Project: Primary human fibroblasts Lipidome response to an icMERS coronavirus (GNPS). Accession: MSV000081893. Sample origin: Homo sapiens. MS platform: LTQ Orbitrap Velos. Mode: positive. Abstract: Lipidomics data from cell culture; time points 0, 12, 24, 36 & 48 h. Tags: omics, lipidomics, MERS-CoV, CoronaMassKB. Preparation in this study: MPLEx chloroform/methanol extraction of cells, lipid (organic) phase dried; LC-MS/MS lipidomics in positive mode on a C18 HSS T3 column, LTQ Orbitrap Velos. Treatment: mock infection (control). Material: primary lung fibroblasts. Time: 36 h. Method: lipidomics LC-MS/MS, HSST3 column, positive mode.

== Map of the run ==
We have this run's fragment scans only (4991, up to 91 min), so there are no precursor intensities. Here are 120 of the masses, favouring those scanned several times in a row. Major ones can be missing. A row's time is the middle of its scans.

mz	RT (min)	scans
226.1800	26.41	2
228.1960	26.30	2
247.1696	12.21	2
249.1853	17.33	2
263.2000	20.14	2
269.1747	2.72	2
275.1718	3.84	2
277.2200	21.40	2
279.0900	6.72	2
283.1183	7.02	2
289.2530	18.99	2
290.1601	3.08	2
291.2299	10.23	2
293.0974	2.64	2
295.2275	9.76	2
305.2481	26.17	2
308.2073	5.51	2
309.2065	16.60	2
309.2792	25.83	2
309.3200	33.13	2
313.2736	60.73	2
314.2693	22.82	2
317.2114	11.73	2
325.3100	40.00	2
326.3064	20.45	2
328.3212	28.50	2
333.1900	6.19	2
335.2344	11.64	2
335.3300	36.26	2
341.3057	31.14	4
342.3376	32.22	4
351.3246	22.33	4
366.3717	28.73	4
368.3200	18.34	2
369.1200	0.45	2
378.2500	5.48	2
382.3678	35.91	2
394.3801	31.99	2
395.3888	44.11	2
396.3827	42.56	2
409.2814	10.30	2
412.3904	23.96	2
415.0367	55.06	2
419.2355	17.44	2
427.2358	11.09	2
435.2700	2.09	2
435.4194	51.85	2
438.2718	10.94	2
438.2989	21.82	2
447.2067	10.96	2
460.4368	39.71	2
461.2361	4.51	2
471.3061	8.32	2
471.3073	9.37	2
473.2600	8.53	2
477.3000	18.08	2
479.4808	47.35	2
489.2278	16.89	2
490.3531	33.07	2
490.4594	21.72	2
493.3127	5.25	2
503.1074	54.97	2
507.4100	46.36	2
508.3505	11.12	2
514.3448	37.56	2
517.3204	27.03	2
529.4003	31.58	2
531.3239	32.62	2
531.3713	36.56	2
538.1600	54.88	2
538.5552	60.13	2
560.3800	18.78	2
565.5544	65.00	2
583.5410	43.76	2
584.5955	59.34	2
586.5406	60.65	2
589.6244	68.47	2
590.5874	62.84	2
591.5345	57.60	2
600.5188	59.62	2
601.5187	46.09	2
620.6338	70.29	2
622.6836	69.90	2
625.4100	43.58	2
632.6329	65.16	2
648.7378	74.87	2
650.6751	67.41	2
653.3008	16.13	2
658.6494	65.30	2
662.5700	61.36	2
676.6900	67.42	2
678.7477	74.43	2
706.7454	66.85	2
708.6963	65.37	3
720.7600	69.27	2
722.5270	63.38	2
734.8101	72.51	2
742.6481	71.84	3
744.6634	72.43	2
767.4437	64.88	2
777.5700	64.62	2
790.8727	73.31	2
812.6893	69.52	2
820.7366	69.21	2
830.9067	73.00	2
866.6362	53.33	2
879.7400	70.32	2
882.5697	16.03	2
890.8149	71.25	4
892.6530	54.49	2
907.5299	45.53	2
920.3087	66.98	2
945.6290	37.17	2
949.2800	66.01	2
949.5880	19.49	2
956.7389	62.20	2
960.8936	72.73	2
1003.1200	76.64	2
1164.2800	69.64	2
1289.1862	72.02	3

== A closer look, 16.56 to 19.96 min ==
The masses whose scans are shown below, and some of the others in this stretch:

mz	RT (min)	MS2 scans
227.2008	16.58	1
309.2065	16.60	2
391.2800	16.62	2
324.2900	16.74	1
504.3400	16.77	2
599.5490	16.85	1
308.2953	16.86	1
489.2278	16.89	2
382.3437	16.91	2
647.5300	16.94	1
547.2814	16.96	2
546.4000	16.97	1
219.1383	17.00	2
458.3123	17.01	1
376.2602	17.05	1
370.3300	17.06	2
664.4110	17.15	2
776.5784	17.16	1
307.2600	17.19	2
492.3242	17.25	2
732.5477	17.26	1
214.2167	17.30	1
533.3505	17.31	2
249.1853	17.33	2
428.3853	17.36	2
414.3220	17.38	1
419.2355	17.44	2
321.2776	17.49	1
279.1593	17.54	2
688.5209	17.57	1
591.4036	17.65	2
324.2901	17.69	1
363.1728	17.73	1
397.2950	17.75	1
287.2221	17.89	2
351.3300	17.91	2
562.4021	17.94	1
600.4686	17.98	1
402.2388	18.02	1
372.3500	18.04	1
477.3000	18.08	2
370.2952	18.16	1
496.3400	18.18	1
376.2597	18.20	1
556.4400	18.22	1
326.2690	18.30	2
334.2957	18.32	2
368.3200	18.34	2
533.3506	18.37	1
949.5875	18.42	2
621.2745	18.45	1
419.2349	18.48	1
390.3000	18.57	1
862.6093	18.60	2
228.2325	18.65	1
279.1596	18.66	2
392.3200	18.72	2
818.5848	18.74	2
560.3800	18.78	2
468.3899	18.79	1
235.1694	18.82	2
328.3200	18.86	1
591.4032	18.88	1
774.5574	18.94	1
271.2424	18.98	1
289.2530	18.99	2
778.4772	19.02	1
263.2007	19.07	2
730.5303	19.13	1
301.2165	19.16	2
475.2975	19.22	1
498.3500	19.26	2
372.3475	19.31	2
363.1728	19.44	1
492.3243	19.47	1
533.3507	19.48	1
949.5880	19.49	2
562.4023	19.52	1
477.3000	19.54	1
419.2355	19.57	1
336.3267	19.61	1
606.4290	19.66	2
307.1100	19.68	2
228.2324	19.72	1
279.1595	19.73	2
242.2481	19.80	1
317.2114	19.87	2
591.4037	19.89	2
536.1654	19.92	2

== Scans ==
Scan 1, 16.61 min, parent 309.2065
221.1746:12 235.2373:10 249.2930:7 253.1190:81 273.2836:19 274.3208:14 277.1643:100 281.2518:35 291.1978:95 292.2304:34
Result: Tentative composition C18H29O4+. This scan alone may not settle the call. Some main peaks are unassigned, so the spectrum may be mixed.

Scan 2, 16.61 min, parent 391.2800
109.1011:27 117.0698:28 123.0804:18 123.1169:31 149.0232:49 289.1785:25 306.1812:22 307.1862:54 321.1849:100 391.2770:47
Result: By mass alone: 123.1169 C9H15+, 117.0698 C9H9+, 109.1011 C8H13+. No formula scored well. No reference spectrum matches.

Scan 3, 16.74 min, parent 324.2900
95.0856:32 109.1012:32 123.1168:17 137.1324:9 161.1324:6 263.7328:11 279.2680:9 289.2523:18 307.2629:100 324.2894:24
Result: The ion is C20H38NO2+.
Peak formulas, by exact mass:
  m/z 324.2894 C20H38NO2+ precursor
  m/z 307.2629 C20H35O2+ loss of NH3
  m/z 289.2523 C20H33O+ loss of H2O + NH3
  m/z 279.2680 C19H35O+ loss of CH3NO
  m/z 161.1324 C12H17+
  m/z 137.1324 C10H17+
  m/z 123.1168 C9H15+
  m/z 109.1012 C8H13+
  m/z 95.0856 C7H11+

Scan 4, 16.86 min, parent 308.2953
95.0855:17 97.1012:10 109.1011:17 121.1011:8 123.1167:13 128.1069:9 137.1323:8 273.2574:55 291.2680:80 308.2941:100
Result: Likely the lipid FA 20:2 amide (C20H37NO, [M+H]+).
Peak formulas, by exact mass:
  m/z 308.2941 C20H38NO+ precursor
  m/z 291.2680 C20H35O+ loss of NH3
  m/z 273.2574 C20H33+ loss of H2O + NH3
  m/z 137.1323 C10H17+
  m/z 128.1069 C7H14NO+
  m/z 123.1167 C9H15+
  m/z 121.1011 C9H13+
  m/z 109.1011 C8H13+
  m/z 97.1012 C7H13+
  m/z 95.0855 C7H11+

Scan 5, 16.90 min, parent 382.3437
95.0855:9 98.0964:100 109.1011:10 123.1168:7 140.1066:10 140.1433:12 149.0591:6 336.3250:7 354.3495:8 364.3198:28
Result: By mass alone: 140.1433 C9H18N+, 123.1168 C9H15+, 109.1011 C8H13+, 98.0964 C6H12N+, 95.0855 C7H11+. Candidate ion formulas, none certain: C22H44N3O2+, score 0.15. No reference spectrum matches.

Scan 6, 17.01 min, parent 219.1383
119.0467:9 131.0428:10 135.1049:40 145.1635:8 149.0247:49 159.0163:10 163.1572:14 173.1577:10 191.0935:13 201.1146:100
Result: Tentative composition C14H19O2+. This scan alone may not settle the call. Some main peaks are unassigned, so the spectrum may be mixed.

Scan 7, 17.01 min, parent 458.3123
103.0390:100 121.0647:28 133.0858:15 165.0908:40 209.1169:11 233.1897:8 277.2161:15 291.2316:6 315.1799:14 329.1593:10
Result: C24H44NO7+; most likely C24H40O7 as [M+NH4]+. No structure assigned.
Peak formulas, by exact mass:
  m/z 329.1593 C16H25O7+
  m/z 315.1799 C16H27O6+
  m/z 291.2316 C19H31O2+
  m/z 277.2161 C18H29O2+
  m/z 233.1897 C16H25O+
  m/z 209.1169 C12H17O3+
  m/z 165.0908 C10H13O2+
  m/z 121.0647 C8H9O+
  m/z 103.0390 C4H7O3+
Structure candidates for C24H40O7 [M+NH4]+, most likely first:
  CCCCCC(C)(C)c1ccc(OCCOCCOCCOCCOCC(=O)O)cc1 (0.20)
  CC(C)(C)CC(C)(C)c1ccc(OCCOCCOCCOCCOCC(=O)O)cc1 (in silico) (0.16)
  other (0.64)

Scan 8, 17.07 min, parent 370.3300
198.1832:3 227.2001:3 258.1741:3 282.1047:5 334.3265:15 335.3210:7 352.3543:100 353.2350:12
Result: The ion is C22H44NO3+. This scan alone may not settle the call. Some main peaks are unassigned, so the spectrum may be mixed.

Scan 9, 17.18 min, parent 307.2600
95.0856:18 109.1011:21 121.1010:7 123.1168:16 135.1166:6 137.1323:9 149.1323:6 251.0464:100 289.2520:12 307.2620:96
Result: By mass alone: 95.0856 C7H11+. No formula scored well. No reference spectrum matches.

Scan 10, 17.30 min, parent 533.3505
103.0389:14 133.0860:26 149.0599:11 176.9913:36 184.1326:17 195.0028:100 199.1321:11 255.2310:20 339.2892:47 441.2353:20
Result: By mass alone: 103.0389 C4H7O3+. No formula scored well. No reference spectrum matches.

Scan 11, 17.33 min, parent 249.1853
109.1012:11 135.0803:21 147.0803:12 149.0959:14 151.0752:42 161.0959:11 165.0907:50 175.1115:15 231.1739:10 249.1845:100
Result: C16H25O2+; most likely C16H24O2 as [M+H]+. No structure assigned. Class: Organooxygen compounds.
Peak formulas, by exact mass:
  m/z 249.1845 C16H25O2+ precursor
  m/z 231.1739 C16H23O+ loss of H2O
  m/z 175.1115 C12H15O+ loss of C4H10O
  m/z 165.0907 C10H13O2+ loss of C6H12
  m/z 161.0959 C11H13O+ loss of C5H12O
  m/z 151.0752 C9H11O2+ loss of C7H14
  m/z 149.0959 C10H13O+
  m/z 147.0803 C10H11O+
  m/z 135.0803 C9H11O+
  m/z 109.1012 C8H13+

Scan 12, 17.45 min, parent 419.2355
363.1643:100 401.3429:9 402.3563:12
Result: The ion is C24H36O4P+. This scan alone may not settle the call. Some main peaks are unassigned, so the spectrum may be mixed.

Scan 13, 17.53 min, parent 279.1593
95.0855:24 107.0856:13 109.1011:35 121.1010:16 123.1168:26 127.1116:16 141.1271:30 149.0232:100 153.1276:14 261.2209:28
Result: C16H23O4+; most likely C16H22O4 as [M+H]+. No structure assigned. Class: Benzene and substituted derivatives.
Peak formulas, by exact mass:
  m/z 153.1276 C10H17O+
  m/z 149.0232 C8H5O3+
  m/z 141.1271 C9H17O+
  m/z 127.1116 C8H15O+
  m/z 123.1168 C9H15+
  m/z 121.1010 C9H13+
  m/z 109.1011 C8H13+
  m/z 107.0856 C8H11+
  m/z 95.0855 C7H11+
Structure candidates for C16H22O4 [M+H]+, most likely first:
  Octyl hydrogen phthalate, CCCCCCCCOC(=O)c1ccccc1C(=O)O (0.17)
  Dibutyl phthalate, CCCCOC(=O)c1ccccc1C(=O)OCCCC (0.08)
  MEHP, CCCCC(CC)COC(=O)c1ccccc1C(=O)O (0.08)
  Diisobutyl phthalate, CC(C)COC(=O)c1ccccc1C(=O)OCC(C)C (0.06)
  other (0.61)

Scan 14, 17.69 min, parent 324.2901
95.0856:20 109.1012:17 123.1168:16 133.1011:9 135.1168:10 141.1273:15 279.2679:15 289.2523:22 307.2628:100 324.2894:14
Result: The ion is C20H38NO2+.
Peak formulas, by exact mass:
  m/z 324.2894 C20H38NO2+ precursor
  m/z 307.2628 C20H35O2+ loss of NH3
  m/z 289.2523 C20H33O+ loss of H2O + NH3
  m/z 279.2679 C19H35O+ loss of CH3NO
  m/z 141.1273 C9H17O+
  m/z 135.1168 C10H15+
  m/z 133.1011 C10H13+
  m/z 123.1168 C9H15+
  m/z 109.1012 C8H13+
  m/z 95.0856 C7H11+

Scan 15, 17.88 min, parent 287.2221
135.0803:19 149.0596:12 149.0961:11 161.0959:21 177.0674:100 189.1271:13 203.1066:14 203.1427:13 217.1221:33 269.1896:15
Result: Tentative composition C16H31O4+. This scan alone may not settle the call.

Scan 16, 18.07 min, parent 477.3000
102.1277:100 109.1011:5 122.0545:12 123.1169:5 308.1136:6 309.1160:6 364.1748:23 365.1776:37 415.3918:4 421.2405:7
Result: By mass alone: 123.1169 C9H15+, 102.1277 C6H16N+. No formula scored well. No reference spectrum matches.

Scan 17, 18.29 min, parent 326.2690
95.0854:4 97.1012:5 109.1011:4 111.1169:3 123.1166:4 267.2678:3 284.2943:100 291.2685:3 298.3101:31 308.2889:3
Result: Tentative composition C19H36NO3+. This scan alone may not settle the call.

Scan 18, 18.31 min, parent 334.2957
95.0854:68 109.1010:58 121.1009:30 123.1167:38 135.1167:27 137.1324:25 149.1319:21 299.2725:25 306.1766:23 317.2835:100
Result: Tentative composition C18H40NO4+. This scan alone may not settle the call.
Peak formulas, by exact mass:
  m/z 149.1319 C11H17+
  m/z 137.1324 C10H17+
  m/z 135.1167 C10H15+
  m/z 123.1167 C9H15+
  m/z 121.1009 C9H13+
  m/z 109.1010 C8H13+
  m/z 95.0854 C7H11+

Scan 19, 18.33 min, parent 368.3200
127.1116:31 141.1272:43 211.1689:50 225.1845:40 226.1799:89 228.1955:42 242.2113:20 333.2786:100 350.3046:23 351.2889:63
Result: No formula scored well. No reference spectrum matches.

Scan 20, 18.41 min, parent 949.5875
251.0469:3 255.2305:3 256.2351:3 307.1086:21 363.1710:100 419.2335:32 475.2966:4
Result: Tentative composition C56H87O8P2+.

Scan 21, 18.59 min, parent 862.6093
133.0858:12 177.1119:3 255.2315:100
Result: Tentatively CCCCCCCCCCCCCC(=O)OCCOCCOCCOCCOCCOCCOCCOCCOCCOCCOCCOCCOCCOCCO or a related isomer (C42H84O16, [M+NH4]+).
Peak formulas, by exact mass:
  m/z 255.2315 C16H31O2+
  m/z 133.0858 C6H13O3+
Structure candidates for C42H84O16 [M+NH4]+, most likely first:
  CCCCCCCCCCCCCC(=O)OCCOCCOCCOCCOCCOCCOCCOCCOCCOCCOCCOCCOCCOCCO (0.45)
  other (0.55)

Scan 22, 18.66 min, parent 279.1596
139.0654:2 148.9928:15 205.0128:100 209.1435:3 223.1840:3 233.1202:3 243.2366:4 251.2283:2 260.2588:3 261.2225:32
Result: The ion is C16H23O4+. This scan alone may not settle the call. Some main peaks are unassigned, so the spectrum may be mixed.

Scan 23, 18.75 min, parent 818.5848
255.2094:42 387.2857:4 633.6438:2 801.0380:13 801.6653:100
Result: The ion is C40H84NO15+. This scan alone may not settle the call. Some main peaks are unassigned, so the spectrum may be mixed.

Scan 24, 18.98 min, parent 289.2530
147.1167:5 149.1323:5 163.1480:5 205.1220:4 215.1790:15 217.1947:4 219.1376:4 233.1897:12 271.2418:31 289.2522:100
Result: The ion is C20H33O+.
Peak formulas, by exact mass:
  m/z 289.2522 C20H33O+ precursor
  m/z 271.2418 C20H31+ loss of H2O
  m/z 233.1897 C16H25O+ loss of C4H8
  m/z 217.1947 C16H25+ loss of C4H8O
  m/z 215.1790 C16H23+ loss of C4H10O
  m/z 163.1480 C12H19+
  m/z 149.1323 C11H17+
  m/z 147.1167 C11H15+

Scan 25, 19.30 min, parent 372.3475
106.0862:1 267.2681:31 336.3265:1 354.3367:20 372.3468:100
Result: C22H46NO3+; most likely C22H45NO3 as [M+H]+. No structure assigned.
Peak formulas, by exact mass:
  m/z 372.3468 C22H46NO3+ precursor
  m/z 354.3367 C22H44NO2+ loss of H2O
  m/z 267.2681 C18H35O+

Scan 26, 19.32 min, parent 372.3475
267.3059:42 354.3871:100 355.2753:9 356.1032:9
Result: Tentative composition C22H46NO3+.

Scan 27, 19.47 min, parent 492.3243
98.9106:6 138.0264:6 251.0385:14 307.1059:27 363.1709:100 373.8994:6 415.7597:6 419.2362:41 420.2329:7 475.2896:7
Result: Tentative composition C28H47NO4P+. Another ion of the same compound would help confirm this.
Peak formulas, by exact mass:
  m/z 419.2362 C24H36O4P+ loss of C4H11N
  m/z 363.1709 C20H28O4P+

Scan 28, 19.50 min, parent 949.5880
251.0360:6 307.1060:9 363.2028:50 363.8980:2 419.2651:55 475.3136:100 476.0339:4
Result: Tentative composition C56H87O8P2+. This scan alone may not settle the call.

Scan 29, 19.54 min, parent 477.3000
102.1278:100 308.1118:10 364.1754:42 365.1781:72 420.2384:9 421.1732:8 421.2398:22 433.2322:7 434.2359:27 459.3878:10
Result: Neutral losses: C4H8 to 421.2398. By mass alone: 102.1278 C6H16N+. No formula scored well. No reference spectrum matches.

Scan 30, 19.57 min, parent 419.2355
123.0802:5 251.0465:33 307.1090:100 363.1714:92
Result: Tentatively CC(C)(C)c1ccc(OP(=O)(O)Oc2ccccc2C(C)(C)C)c(C(C)(C)C)c1 or a related isomer (C24H35O4P, [M+H]+). Class: Organic phosphoric acids and derivatives.
Peak formulas, by exact mass:
  m/z 363.1714 C20H28O4P+ loss of C4H8
  m/z 307.1090 C16H20O4P+
  m/z 251.0465 C12H12O4P+
  m/z 123.0802 C8H11O+
Structure candidates for C24H35O4P [M+H]+, most likely first:
  CC(C)(C)c1ccc(OP(=O)(O)Oc2ccccc2C(C)(C)C)c(C(C)(C)C)c1 (0.13)
  CC(C)(C)c1ccc(OP(=O)(O)Oc2ccc(C(C)(C)C)cc2C(C)(C)C)cc1 (in silico) (0.05)
  other (0.82)

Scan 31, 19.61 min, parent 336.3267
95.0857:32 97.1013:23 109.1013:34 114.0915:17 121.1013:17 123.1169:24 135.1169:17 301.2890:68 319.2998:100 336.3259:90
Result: Tentatively the lipid FA 22:2 amide (C22H41NO, [M+H]+).
Peak formulas, by exact mass:
  m/z 336.3259 C22H42NO+ precursor
  m/z 319.2998 C22H39O+ loss of NH3
  m/z 301.2890 C22H37+ loss of H2O + NH3
  m/z 135.1169 C10H15+
  m/z 123.1169 C9H15+
  m/z 121.1013 C9H13+
  m/z 114.0915 C6H12NO+
  m/z 109.1013 C8H13+
  m/z 97.1013 C7H13+
  m/z 95.0857 C7H11+

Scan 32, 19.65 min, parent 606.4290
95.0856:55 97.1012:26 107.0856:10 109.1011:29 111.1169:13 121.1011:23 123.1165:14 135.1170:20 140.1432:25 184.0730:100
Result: By mass alone: 140.1432 C9H18N+, 135.1170 C10H15+, 123.1165 C9H15+, 121.1011 C9H13+, 111.1169 C8H15+, 109.1011 C8H13+, 107.0856 C8H11+, 97.1012 C7H13+, 95.0856 C7H11+. No formula scored well. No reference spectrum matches.

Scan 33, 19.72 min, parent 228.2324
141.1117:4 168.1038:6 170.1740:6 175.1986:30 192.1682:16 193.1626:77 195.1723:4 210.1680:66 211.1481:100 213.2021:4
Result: Tentative composition C14H30NO+. This scan alone may not settle the call. Some main peaks are unassigned, so the spectrum may be mixed.

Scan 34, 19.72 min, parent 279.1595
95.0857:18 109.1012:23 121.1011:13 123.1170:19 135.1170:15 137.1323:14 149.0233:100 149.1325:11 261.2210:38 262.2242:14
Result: C16H23O4+; most likely C16H22O4 as [M+H]+. No structure assigned. Class: Benzene and substituted derivatives.
Peak formulas, by exact mass:
  m/z 149.1325 C11H17+
  m/z 149.0233 C8H5O3+
  m/z 137.1323 C10H17+
  m/z 135.1170 C10H15+
  m/z 123.1170 C9H15+
  m/z 121.1011 C9H13+
  m/z 109.1012 C8H13+
  m/z 95.0857 C7H11+
Structure candidates for C16H22O4 [M+H]+, most likely first:
  Dibutyl phthalate, CCCCOC(=O)c1ccccc1C(=O)OCCCC (0.20)
  Diisobutyl phthalate, CC(C)COC(=O)c1ccccc1C(=O)OCC(C)C (0.11)
  MEHP, CCCCC(CC)COC(=O)c1ccccc1C(=O)O (0.06)
  Octyl hydrogen phthalate, CCCCCCCCOC(=O)c1ccccc1C(=O)O (0.04)
  other (0.59)

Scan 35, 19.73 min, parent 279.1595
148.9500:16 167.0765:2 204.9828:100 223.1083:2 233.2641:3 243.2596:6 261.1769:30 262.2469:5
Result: The ion is C16H23O4+. This scan alone may not settle the call. Some main peaks are unassigned, so the spectrum may be mixed.

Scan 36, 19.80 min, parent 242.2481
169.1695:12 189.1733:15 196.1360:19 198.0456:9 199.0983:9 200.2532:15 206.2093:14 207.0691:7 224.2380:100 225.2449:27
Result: C15H32NO+; most likely C15H31NO as [M+H]+. No structure assigned.
Peak formulas, by exact mass:
  m/z 224.2380 C15H30N+ loss of H2O

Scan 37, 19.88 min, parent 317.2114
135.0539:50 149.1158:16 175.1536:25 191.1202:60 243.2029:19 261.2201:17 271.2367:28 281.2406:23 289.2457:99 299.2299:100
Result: The ion is C20H29O3+. This scan alone may not settle the call.

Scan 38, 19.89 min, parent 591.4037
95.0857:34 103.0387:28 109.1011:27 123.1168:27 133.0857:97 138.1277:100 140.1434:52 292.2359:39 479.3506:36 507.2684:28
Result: By mass alone: 140.1434 C9H18N+, 138.1277 C9H16N+, 123.1168 C9H15+, 109.1011 C8H13+, 103.0387 C4H7O3+, 95.0857 C7H11+. No formula scored well. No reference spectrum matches.

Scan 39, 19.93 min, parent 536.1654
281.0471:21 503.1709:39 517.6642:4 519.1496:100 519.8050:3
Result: Likely siloxane background ion. This scan alone may not settle the call.

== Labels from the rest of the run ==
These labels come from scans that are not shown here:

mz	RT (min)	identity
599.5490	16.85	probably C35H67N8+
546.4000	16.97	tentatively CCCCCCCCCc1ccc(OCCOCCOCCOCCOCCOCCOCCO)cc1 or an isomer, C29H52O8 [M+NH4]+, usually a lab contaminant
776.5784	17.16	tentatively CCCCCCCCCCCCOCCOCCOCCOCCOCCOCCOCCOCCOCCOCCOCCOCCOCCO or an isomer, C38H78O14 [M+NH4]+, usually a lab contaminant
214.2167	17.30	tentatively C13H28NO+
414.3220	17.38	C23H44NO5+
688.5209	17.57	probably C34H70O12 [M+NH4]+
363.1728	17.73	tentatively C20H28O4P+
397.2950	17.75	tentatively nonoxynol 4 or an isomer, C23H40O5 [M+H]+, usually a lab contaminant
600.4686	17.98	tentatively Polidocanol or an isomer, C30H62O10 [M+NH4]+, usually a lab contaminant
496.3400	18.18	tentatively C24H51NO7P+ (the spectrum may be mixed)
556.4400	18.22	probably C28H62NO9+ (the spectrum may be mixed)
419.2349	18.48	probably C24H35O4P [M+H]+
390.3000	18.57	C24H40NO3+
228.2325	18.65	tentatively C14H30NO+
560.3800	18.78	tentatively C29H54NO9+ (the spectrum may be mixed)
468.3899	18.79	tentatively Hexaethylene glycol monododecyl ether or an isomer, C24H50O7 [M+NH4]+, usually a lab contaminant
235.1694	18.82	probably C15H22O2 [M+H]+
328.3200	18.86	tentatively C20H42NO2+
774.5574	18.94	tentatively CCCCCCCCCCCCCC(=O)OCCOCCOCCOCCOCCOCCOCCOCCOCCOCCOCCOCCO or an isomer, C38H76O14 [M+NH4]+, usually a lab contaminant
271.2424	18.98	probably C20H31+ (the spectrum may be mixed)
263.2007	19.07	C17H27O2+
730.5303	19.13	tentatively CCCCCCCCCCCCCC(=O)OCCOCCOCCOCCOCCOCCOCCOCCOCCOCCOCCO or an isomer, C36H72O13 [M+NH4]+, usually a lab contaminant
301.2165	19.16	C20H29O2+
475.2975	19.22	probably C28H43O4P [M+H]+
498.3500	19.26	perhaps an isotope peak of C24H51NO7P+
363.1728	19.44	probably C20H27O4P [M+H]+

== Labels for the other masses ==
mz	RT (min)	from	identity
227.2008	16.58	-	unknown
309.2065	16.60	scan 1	tentatively C18H29O4+ (the spectrum may be mixed)
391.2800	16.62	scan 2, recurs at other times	unknown (perhaps background, or a peak's tail)
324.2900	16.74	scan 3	C20H38NO2+
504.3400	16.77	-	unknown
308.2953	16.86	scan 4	likely FA 20:2 amide, C20H37NO [M+H]+
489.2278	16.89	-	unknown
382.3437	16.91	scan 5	unknown
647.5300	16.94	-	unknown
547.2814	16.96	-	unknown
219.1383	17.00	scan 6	tentatively C14H19O2+ (the spectrum may be mixed)
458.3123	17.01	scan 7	probably C24H40O7 [M+NH4]+, in a PEG-type series, so probably a contaminant
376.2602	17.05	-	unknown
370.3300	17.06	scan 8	probably C22H44NO3+ (the spectrum may be mixed)
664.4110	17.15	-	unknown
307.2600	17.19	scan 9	unknown
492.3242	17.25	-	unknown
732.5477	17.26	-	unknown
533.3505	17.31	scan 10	unknown
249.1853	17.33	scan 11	probably C16H24O2 [M+H]+
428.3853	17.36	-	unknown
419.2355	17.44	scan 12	probably C24H36O4P+ (the spectrum may be mixed)
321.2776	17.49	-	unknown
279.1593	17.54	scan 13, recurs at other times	probably C16H22O4 [M+H]+ (perhaps background, or a peak's tail)
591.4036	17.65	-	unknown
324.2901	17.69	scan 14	C20H38NO2+
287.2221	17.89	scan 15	tentatively C16H31O4+
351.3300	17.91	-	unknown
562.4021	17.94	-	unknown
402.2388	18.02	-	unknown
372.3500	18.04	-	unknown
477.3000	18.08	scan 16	unknown
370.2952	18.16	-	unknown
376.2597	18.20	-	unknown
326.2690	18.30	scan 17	tentatively C19H36NO3+
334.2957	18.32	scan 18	tentatively C18H40NO4+
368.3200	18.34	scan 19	unknown
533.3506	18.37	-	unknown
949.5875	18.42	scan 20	tentatively C56H87O8P2+
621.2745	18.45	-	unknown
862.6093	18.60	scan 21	tentatively CCCCCCCCCCCCCC(=O)OCCOCCOCCOCCOCCOCCOCCOCCOCCOCCOCCOCCOCCOCCO or an isomer, C42H84O16 [M+NH4]+, usually a lab contaminant
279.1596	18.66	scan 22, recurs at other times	probably C16H23O4+ (the spectrum may be mixed) (perhaps background, or a peak's tail)
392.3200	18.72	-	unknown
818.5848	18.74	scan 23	probably C40H84NO15+ (the spectrum may be mixed)
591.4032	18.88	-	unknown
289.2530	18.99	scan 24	C20H33O+
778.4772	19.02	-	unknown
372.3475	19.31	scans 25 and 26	probably C22H45NO3 [M+H]+
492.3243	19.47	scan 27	tentatively C28H47NO4P+
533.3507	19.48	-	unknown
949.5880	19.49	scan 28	tentatively C56H87O8P2+
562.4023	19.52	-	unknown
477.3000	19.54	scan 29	unknown
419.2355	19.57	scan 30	tentatively CC(C)(C)c1ccc(OP(=O)(O)Oc2ccccc2C(C)(C)C)c(C(C)(C)C)c1 or an isomer, C24H35O4P [M+H]+, usually a lab contaminant
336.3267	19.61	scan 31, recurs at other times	tentatively FA 22:2 amide, C22H41NO [M+H]+, usually a lab contaminant (perhaps background, or a peak's tail)
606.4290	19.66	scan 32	unknown
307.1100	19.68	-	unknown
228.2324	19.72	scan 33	tentatively C14H30NO+ (the spectrum may be mixed)
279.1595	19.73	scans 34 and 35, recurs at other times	probably C16H22O4 [M+H]+ (perhaps background, or a peak's tail)
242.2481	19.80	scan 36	probably C15H31NO [M+H]+
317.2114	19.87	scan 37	probably C20H29O3+
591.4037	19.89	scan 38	unknown
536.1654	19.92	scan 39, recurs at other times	probably a siloxane background ion (perhaps background, or a peak's tail)